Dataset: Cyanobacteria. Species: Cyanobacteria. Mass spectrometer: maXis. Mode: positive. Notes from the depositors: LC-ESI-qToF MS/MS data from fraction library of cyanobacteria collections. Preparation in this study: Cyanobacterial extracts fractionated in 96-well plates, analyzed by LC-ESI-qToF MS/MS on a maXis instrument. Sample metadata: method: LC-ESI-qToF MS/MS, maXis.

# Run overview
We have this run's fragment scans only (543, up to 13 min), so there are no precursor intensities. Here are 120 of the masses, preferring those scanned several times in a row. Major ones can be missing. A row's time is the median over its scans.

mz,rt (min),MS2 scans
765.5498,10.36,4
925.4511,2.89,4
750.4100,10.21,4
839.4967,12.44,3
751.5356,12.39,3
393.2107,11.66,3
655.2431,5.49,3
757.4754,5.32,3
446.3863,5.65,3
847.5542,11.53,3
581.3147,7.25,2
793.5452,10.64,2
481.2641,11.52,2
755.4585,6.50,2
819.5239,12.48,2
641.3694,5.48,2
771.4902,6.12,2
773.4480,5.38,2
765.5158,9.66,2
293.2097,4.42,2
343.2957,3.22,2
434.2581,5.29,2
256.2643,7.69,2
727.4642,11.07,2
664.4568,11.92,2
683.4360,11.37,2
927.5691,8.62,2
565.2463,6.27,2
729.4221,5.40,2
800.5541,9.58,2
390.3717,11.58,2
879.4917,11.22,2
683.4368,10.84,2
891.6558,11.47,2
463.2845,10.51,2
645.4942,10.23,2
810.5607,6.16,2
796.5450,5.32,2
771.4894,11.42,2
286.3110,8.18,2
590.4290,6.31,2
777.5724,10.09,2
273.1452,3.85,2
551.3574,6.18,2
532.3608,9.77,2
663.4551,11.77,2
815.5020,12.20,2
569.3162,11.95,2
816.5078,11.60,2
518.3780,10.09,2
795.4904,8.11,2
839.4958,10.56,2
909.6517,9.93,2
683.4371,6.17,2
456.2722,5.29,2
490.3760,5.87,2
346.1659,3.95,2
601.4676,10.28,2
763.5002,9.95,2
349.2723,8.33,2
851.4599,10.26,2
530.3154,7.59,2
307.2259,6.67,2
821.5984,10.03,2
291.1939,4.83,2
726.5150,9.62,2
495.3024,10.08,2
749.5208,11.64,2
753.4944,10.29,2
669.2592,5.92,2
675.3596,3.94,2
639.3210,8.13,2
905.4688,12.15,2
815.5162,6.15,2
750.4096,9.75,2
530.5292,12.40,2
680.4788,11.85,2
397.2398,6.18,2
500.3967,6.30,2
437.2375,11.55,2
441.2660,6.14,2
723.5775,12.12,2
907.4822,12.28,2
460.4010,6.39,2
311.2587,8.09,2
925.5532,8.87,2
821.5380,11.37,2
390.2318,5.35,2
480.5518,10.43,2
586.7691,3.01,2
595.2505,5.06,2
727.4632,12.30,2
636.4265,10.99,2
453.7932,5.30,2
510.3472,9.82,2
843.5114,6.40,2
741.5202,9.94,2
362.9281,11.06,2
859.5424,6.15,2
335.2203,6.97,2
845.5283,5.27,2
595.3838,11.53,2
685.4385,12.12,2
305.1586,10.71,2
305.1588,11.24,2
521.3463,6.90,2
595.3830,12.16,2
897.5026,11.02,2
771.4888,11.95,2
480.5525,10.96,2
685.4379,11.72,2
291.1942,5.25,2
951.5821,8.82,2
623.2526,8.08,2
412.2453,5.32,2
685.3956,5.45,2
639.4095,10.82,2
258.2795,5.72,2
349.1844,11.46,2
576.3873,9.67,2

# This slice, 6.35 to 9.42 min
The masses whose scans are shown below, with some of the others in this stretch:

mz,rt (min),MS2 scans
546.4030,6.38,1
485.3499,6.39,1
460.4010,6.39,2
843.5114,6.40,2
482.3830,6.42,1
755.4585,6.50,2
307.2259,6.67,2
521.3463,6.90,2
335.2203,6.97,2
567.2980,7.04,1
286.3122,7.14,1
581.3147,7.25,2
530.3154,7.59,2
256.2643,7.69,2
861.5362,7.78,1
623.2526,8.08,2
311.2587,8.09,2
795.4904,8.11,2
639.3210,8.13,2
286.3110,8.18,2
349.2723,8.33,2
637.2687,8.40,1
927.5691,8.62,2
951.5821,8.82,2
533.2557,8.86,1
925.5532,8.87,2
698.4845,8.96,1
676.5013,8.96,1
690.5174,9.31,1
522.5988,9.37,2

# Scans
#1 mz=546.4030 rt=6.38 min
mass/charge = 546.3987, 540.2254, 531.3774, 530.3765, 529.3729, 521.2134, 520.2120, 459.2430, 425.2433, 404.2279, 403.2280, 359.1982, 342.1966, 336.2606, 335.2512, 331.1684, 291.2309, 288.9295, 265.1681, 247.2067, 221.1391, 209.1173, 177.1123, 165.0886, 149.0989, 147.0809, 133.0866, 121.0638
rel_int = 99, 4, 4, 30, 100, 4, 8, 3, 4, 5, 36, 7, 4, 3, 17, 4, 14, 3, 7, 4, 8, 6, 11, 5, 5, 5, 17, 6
Likely formula C29H52O8 ([M+NH4]+, ion C29H56NO8+). This scan alone may not settle the call.
Annotated peaks:
  546.3987 = C29H56NO8+ precursor
  529.3729 = C29H53O8+ (NH3 lost)
  404.2279 = C19H34NO8+
  403.2280 = C20H35O8+
  291.2309 = C19H31O2+
  209.1173 = C12H17O3+
  147.0809 = C10H11O+
  121.0638 = C8H9O+
Structure candidates for C29H52O8 [M+NH4]+, most likely first:
  CCCCCCC(C)(C)c1ccc(OCCOCCOCCOCCOCCOCCOCCO)cc1, p=0.13
  CCCCCCCCCc1ccc(OCCOCCOCCOCCOCCOCCOCCO)cc1, p=0.08
  not listed, p=0.79

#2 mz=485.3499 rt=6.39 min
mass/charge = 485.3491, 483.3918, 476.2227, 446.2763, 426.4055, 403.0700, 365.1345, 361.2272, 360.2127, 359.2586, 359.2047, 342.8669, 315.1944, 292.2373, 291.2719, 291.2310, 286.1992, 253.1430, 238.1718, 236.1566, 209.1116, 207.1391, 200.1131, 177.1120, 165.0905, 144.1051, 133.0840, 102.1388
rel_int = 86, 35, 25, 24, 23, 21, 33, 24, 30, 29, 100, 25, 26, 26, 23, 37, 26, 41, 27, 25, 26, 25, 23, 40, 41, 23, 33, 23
Best ion formula, uncertain: C27H49O7+.

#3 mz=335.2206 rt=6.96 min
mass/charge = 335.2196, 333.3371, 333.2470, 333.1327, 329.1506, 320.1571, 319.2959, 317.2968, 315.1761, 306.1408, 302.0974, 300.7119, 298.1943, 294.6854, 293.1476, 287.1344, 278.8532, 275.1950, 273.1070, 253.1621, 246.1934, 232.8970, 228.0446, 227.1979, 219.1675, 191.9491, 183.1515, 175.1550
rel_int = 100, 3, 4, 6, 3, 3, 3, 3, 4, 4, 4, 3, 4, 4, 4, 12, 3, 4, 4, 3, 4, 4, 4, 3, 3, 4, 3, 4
Best ion formula, uncertain: C18H32NaO4+. Another ion of the same compound would help confirm this.

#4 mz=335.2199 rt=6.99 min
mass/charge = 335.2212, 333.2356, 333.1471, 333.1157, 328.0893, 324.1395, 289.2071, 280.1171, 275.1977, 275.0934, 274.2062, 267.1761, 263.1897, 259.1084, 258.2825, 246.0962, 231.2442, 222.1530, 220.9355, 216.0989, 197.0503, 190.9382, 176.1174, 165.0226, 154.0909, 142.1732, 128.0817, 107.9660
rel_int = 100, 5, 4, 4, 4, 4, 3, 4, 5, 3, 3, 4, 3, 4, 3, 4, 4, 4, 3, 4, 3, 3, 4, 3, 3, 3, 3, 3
Best ion formula, uncertain: C18H32NaO4+. Another ion of the same compound would help confirm this.

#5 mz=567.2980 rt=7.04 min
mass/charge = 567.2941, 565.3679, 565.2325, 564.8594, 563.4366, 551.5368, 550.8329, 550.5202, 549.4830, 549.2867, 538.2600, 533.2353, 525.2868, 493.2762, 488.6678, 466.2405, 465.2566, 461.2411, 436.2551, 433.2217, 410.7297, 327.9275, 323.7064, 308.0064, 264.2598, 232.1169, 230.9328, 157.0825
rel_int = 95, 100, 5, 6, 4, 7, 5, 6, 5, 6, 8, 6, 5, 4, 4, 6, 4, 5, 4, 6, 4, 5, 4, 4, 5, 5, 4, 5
Best ion formula, uncertain: C34H39N4O4+. This scan alone may not settle the call.

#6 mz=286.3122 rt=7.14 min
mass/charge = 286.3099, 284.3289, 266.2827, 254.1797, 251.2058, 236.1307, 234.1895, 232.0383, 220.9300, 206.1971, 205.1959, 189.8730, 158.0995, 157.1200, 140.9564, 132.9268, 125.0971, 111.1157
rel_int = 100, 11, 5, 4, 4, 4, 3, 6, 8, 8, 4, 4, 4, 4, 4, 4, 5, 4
The ion is C18H40NO+. This scan alone may not settle the call.

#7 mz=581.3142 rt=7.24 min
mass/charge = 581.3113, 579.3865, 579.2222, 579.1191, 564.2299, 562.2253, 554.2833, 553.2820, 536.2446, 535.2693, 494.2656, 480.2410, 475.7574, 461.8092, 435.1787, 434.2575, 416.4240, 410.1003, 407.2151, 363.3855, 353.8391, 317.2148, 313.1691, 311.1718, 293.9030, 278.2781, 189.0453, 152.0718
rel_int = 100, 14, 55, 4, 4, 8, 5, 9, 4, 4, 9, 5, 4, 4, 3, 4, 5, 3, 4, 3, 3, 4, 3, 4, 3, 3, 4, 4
Best ion formula, uncertain: C35H41N4O4+. This scan alone may not settle the call.

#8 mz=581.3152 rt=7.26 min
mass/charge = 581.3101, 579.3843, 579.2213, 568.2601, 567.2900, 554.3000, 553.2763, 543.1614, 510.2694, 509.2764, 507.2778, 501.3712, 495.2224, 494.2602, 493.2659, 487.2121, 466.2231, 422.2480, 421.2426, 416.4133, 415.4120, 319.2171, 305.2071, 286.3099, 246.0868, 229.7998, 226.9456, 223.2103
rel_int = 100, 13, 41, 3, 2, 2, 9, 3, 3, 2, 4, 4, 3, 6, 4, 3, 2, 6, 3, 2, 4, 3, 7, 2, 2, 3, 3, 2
Best ion formula, uncertain: C35H41N4O4+. This scan alone may not settle the call.

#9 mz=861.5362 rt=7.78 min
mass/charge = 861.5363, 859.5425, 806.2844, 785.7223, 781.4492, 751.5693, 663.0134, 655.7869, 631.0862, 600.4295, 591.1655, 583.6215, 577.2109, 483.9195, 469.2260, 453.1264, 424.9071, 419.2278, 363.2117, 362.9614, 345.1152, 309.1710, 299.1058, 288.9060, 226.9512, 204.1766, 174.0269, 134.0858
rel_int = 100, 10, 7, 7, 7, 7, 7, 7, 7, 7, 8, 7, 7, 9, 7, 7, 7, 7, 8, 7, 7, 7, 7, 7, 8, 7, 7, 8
Best ion formula, uncertain: C50H79NaO8P+. Another ion of the same compound would help confirm this.

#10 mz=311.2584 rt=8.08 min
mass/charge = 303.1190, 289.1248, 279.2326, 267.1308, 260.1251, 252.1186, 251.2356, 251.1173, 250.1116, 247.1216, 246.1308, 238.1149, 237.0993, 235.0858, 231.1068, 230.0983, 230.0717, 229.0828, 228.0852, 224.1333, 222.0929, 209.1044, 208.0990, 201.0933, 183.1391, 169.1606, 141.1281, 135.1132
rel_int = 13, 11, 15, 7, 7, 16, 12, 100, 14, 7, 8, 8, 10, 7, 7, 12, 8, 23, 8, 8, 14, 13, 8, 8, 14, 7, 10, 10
Best ion formula, uncertain: C19H35O3+. Some main peaks are unassigned, so the spectrum may be mixed.

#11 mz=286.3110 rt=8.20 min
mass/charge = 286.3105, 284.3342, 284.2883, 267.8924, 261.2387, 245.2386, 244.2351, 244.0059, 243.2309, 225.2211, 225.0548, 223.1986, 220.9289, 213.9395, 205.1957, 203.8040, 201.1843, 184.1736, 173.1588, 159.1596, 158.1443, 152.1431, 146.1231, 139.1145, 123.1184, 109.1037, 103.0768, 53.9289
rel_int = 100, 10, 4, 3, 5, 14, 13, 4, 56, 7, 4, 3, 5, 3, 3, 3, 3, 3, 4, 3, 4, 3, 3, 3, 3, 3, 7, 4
Best ion formula, uncertain: C18H40NO+. This scan alone may not settle the call.

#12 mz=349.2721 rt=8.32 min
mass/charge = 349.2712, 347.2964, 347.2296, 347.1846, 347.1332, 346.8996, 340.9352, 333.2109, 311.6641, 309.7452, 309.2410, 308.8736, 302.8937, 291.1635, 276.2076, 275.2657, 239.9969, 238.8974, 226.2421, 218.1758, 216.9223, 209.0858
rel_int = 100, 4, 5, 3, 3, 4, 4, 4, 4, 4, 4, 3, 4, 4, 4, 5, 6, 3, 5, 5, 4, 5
Best ion formula, uncertain: C22H37O3+. This scan alone may not settle the call.

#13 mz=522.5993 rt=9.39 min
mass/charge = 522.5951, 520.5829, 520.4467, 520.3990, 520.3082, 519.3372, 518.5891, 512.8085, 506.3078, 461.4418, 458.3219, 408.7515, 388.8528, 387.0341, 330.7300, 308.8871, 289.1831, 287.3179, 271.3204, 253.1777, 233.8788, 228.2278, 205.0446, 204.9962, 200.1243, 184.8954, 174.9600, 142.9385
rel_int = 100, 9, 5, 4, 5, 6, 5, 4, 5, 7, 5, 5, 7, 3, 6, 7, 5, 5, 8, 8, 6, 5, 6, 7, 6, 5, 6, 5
Best ion formula, uncertain: C36H76N+. This scan alone may not settle the call.

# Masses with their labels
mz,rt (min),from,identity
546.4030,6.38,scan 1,"probably C29H52O8 [M+NH4]+, in a PEG-type series, so probably a contaminant"
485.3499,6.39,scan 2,tentatively C27H49O7+
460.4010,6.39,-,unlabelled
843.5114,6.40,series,"likely an ethoxylated polymer, one of a series with steps of C2H4O"
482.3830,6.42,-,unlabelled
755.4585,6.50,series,"likely an ethoxylated polymer, one of a series with steps of C2H4O"
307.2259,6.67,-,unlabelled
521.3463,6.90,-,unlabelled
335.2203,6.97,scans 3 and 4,tentatively C18H32NaO4+
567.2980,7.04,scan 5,tentatively C34H39N4O4+
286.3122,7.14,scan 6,probably C18H40NO+
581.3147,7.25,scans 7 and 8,tentatively C35H41N4O4+
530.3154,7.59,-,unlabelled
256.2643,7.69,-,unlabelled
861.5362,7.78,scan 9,tentatively C50H79NaO8P+
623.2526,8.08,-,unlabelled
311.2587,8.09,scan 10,tentatively C19H35O3+ (the spectrum may be mixed)
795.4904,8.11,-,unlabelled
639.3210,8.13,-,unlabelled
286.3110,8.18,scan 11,tentatively C18H40NO+
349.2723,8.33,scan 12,tentatively C22H37O3+
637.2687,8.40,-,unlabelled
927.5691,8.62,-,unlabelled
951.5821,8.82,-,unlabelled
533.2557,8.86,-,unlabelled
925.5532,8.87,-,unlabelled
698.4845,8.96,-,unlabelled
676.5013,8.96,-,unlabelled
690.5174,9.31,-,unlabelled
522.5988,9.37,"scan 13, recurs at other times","tentatively C36H76N+ (perhaps background, or a peak's tail)"